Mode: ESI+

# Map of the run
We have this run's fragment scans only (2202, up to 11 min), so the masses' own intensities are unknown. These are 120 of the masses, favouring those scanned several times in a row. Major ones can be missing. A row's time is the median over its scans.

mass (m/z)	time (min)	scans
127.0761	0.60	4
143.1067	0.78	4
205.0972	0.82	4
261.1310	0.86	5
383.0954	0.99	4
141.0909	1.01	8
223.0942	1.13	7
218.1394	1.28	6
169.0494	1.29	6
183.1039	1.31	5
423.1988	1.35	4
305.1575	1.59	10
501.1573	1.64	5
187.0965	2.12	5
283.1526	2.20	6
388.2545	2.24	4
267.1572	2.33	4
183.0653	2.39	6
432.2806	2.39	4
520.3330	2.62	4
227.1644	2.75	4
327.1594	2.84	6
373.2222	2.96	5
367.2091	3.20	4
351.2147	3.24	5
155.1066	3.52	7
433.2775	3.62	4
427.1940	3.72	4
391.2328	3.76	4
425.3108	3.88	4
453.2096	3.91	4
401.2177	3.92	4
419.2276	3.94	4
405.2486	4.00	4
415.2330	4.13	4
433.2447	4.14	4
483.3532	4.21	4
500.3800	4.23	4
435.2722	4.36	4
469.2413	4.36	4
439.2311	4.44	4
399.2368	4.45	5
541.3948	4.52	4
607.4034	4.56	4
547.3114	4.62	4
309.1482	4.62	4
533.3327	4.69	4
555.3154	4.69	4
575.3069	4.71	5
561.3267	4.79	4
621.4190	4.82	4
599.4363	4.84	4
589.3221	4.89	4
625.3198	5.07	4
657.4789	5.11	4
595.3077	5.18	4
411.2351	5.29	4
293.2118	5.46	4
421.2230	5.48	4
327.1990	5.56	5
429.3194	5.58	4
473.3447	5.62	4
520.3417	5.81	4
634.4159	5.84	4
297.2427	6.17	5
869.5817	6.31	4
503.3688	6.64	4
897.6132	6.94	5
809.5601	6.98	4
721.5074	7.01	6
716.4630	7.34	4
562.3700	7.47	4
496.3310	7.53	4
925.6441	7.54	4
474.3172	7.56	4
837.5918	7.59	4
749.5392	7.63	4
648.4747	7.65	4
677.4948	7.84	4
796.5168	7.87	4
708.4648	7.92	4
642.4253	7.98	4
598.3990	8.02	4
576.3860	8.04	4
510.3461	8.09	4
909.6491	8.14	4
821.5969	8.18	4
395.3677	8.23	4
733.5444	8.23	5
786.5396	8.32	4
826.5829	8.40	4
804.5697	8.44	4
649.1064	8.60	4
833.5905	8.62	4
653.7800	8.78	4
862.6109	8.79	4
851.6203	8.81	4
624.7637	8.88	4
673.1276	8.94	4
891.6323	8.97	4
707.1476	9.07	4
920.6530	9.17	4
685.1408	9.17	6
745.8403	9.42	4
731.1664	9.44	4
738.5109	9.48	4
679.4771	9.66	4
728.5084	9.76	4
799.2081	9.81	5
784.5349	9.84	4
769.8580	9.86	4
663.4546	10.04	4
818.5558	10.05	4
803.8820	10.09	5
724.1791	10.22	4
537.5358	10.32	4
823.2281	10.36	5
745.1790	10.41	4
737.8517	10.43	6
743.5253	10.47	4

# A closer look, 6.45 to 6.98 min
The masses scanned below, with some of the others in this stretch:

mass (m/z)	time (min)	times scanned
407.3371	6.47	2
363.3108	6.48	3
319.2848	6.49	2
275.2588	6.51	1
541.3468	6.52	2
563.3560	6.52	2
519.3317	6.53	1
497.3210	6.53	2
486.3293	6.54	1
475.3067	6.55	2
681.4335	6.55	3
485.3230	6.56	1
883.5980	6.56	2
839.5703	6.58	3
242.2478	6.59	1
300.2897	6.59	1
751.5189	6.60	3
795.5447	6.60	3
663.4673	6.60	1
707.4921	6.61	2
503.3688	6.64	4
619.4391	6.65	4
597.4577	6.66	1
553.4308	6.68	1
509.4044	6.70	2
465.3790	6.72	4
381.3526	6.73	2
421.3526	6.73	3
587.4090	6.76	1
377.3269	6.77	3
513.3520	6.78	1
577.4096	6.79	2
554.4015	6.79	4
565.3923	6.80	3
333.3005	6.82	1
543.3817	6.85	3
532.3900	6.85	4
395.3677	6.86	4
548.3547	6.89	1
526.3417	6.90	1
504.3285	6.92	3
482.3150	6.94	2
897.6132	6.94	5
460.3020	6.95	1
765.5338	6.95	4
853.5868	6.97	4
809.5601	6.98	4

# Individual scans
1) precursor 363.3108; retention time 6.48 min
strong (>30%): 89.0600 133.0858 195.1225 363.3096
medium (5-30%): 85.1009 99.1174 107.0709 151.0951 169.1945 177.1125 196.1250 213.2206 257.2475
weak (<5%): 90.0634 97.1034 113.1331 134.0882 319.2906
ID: [M+H]+ of C20H42O5; a weak lead is 3,6,9,12-Tetraoxatetracosan-1-ol, CCCCCCCCCCCCOCCOCCOCCOCCO or something close to it. (p = 0.58). Class: Organooxygen compounds.
Possible structures for C20H42O5 [M+H]+ (probability): 3,6,9,12-Tetraoxatetracosan-1-ol, CCCCCCCCCCCCOCCOCCOCCOCCO (0.41) | something else (0.59)

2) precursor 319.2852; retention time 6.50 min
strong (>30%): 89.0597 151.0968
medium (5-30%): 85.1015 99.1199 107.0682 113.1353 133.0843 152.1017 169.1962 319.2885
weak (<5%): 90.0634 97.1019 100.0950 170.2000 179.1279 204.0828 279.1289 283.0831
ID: C18H39O4+; most likely C18H38O4 as [M+H]+. No structure assigned. This scan alone may not settle the call. (p = 0.77)

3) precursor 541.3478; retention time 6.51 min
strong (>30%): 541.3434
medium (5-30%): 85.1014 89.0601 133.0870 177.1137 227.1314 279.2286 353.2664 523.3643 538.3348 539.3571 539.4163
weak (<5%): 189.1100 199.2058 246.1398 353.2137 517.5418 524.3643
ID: Low-mass fragments fit 89.0601 C4H9O2+, 85.1014 C6H13+. Commonly read as 89.0601 (polyethylene glycol unit), though other structures fit.

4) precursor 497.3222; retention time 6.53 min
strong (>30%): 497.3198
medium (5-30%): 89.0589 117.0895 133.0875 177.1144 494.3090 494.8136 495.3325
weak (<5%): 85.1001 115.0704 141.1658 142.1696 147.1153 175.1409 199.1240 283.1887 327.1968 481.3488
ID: Low-mass fragments fit 89.0589 C4H9O2+. Commonly read as 89.0589 (polyethylene glycol unit), though other structures fit.

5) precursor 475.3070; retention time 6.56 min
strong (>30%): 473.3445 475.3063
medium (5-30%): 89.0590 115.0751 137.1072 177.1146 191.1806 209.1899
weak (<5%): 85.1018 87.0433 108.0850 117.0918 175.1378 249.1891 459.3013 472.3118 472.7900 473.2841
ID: Low-mass fragments fit 137.1072 C8H13N2+, 115.0751 C6H11O2+, 89.0590 C4H9O2+, 85.1018 C6H13+.

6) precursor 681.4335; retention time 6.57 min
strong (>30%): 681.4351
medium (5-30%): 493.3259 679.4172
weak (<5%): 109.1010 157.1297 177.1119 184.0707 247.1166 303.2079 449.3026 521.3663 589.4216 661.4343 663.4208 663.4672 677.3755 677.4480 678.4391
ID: Neutral losses: H2O to 663.4208. Low-mass fragments fit 109.1010 C8H13+.

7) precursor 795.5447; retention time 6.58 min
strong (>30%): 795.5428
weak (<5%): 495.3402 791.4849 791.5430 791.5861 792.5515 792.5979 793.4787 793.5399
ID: Tentative composition C39H80NaO14+. Another ion of the same compound would help confirm this.

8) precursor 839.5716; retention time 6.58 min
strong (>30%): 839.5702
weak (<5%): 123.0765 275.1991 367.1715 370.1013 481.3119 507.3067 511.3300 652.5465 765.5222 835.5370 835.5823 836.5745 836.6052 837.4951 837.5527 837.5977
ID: Tentative composition C41H84NaO15+. Another ion of the same compound would help confirm this.

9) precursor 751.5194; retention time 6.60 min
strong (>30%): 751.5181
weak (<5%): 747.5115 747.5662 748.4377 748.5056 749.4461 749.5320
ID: Tentative composition C37H76NaO13+. Another ion of the same compound would help confirm this.

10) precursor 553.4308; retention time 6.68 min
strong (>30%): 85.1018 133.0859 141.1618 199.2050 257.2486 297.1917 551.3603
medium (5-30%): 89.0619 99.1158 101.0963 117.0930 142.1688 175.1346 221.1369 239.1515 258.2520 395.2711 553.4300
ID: Tentative composition C29H61O9+. This scan alone may not settle the call.

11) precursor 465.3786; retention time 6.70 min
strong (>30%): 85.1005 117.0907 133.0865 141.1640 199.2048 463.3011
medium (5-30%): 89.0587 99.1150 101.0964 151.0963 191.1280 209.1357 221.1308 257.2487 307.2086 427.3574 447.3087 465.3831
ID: C25H53O7+; most likely C25H52O7 as [M+H]+. No structure assigned. This scan alone may not settle the call. (p = 0.81).
Possible structures for C25H52O7 [M+H]+ (probability): CCCCCCCCCCCCCOCCOCCOCCOCCOCCOCCO (0.31) | CCCCCCC(CCCCC)COCCOCCOCCOCCOCCOCCO (0.03) | CCCCCCCC(CCCCC)OCCOCCOCCOCCOCCOCCO (0.03) | something else (0.63)

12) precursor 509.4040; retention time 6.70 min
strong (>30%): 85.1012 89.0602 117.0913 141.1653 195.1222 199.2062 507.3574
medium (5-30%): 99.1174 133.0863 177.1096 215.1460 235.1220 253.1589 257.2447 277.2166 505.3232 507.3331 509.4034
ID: Tentative composition C27H57O8+.

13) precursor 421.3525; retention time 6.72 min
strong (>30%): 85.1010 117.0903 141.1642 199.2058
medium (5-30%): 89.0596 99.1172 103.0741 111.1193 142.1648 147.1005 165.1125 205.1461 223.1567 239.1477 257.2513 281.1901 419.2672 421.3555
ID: Assigned ions: 199.2058 C13H27O+, 147.1005 C7H15O3+, 141.1642 C10H21+, 117.0903 C6H13O2+, 99.1172 C7H15+, 85.1010 C6H13+. C23H49O6+; most likely C23H48O6 as [M+H]+. No structure assigned. (p = 0.79).
Possible structures for C23H48O6 [M+H]+ (probability): CCCCCCCCCCOCC(C)OCC(C)OCC(C)OCCOCCO (in silico) (0.10) | something else (0.90)

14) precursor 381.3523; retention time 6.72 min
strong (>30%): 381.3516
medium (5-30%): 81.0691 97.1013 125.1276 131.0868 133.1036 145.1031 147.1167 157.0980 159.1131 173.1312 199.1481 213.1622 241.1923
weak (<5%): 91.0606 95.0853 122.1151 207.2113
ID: The ion is C28H45+. This scan alone may not settle the call.

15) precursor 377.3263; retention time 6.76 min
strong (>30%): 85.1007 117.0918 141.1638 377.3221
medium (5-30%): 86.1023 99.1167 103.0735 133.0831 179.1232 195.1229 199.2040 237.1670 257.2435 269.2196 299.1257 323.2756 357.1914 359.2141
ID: Low-mass fragments fit 141.1638 C10H21+, 99.1167 C7H15+, 85.1007 C6H13+.

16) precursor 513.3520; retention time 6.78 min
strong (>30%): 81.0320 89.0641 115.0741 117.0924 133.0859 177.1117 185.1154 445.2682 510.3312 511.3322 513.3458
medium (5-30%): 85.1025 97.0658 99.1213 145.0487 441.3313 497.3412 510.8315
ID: Low-mass fragments fit 133.0859 C6H13O3+. Commonly read as 133.0859 (polyethylene glycol unit), though other structures fit.

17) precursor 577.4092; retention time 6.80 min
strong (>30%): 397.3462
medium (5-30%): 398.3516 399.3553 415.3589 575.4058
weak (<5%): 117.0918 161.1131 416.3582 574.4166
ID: Neutral losses: C6H12O6 to 397.3462. Tentative composition C34H57O7+. This scan alone may not settle the call. (p = 0.81).
Possible structures for C34H56O7 [M+H]+ (probability): CC1CCC2(CC3CC4C5CCC6CC(OC7OC(CO)C(O)C(O)C7O)CCC6(C)C5CCC4(C)C3C2C)OC1 (0.10) | CC(C)C(C)CCC(C)C1CCC2C3CC=C4CC(OC5OC(CO)C(O)C(O)C5O)CCC4(C)C3C(=O)CC12C (0.09) | something else (0.81)

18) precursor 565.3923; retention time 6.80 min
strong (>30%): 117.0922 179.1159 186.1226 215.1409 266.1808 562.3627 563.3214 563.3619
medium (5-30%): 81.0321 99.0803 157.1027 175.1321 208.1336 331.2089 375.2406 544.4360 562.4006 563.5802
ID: Low-mass fragments fit 99.0803 C6H11O+.

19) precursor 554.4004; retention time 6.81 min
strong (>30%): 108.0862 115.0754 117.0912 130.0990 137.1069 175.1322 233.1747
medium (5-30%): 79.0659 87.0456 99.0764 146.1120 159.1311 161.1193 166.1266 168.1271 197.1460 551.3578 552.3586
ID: Low-mass fragments fit 137.1069 C8H13N2+, 117.0912 C6H13O2+, 115.0754 C6H11O2+.

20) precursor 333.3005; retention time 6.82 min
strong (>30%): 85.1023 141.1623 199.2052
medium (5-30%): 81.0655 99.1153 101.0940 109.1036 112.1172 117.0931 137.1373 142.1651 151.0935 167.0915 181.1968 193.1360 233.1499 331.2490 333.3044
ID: Tentative composition C19H41O4+. This scan alone may not settle the call.

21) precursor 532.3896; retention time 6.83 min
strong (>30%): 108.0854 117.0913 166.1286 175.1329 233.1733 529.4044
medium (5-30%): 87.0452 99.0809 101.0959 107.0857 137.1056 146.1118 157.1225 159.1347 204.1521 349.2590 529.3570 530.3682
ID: Low-mass fragments fit 157.1225 C9H17O2+, 117.0913 C6H13O2+, 107.0857 C8H11+, 101.0959 C6H13O+, 99.0809 C6H11O+.

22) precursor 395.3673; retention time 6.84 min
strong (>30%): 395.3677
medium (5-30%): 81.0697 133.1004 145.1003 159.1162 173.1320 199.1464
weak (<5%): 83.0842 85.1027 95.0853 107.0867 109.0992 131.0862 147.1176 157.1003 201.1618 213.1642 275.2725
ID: Fragments: 159.1162 C12H15+, 145.1003 C11H13+. Tentative composition C29H47+. (p = 0.88). Class: Steroids and steroid derivatives.
Possible structures (probability): Ikshusterol, CCC(CCC(C)C1CCC2C3C(O)C=C4CC(O)CCC4(C)C3CCC12C)C(C)C as [M+H-2H2O]+ (0.19) | Stigmast-4-ene-3,6-diol, CCC(CCC(C)C1CCC2C3CC(O)C4=CC(O)CCC4(C)C3CCC12C)C(C)C as [M+H-2H2O]+ (0.04) | CCC(CCC(C)C1CCC2C3C=CC4=CC=CCC4(C)C3CCC12C)C(C)C as [M+H]+ (0.04) | something else (0.73)

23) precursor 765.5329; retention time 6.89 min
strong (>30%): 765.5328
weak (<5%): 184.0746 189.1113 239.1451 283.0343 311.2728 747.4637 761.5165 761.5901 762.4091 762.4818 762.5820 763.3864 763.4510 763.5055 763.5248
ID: Tentative composition C38H78NaO13+. Another ion of the same compound would help confirm this.

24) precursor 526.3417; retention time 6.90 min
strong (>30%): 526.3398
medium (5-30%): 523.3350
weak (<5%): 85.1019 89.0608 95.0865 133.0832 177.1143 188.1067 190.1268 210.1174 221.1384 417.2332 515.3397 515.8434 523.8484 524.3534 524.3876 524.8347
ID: Unknown.

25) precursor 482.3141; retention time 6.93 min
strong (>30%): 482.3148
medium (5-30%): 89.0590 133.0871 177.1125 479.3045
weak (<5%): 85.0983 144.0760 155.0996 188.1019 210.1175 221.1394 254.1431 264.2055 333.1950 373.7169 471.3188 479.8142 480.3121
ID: Low-mass fragments fit 144.0760 C5H10N3O2+, 89.0590 C4H9O2+. Commonly read as 89.0590 (polyethylene glycol unit), though other structures fit.

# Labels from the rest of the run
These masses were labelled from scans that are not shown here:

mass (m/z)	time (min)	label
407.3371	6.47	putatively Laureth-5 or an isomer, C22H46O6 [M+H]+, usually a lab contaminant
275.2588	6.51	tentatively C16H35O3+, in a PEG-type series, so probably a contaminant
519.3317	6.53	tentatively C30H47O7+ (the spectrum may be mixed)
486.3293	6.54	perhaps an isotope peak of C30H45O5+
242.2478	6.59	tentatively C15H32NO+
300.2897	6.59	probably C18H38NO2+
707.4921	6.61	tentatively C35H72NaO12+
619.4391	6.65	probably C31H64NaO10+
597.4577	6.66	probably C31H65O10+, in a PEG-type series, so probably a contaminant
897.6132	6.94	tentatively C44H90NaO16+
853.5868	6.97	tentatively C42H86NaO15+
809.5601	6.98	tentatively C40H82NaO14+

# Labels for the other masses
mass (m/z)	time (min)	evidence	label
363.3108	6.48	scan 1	tentatively 3,6,9,12-Tetraoxatetracosan-1-ol or an isomer, C20H42O5 [M+H]+, usually a lab contaminant
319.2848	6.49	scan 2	probably C18H38O4 [M+H]+, in a PEG-type series, so probably a contaminant
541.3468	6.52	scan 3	unknown
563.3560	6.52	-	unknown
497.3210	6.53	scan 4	unknown
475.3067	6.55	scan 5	unknown
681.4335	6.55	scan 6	unknown
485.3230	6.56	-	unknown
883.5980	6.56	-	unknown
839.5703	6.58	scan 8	tentatively C41H84NaO15+
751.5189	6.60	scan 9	tentatively C37H76NaO13+
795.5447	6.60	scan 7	tentatively C39H80NaO14+
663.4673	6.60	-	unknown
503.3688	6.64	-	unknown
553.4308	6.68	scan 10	tentatively C29H61O9+, in a PEG-type series, so probably a contaminant
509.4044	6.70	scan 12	tentatively C27H57O8+, in a PEG-type series, so probably a contaminant
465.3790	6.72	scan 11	probably C25H52O7 [M+H]+, in a PEG-type series, so probably a contaminant
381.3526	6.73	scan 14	probably C28H45+
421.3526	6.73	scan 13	probably C23H48O6 [M+H]+, in a PEG-type series, so probably a contaminant
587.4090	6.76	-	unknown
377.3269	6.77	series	likely a PEG-type polymer or detergent, one of a series with steps of C2H4O
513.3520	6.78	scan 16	unknown
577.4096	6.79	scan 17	tentatively C34H57O7+
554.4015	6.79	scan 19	unknown
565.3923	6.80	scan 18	unknown
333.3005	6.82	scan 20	tentatively C19H41O4+, in a PEG-type series, so probably a contaminant
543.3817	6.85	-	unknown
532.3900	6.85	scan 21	unknown
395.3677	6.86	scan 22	tentatively C29H47+
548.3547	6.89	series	likely a PEG-type polymer or detergent, one of a series with steps of C2H4O
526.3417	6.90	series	likely a PEG-type polymer or detergent, one of a series with steps of C2H4O
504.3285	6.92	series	likely a PEG-type polymer or detergent, one of a series with steps of C2H4O
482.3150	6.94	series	likely a PEG-type polymer or detergent, one of a series with steps of C2H4O
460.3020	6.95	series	likely a PEG-type polymer or detergent, one of a series with steps of C2H4O
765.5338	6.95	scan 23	tentatively C38H78NaO13+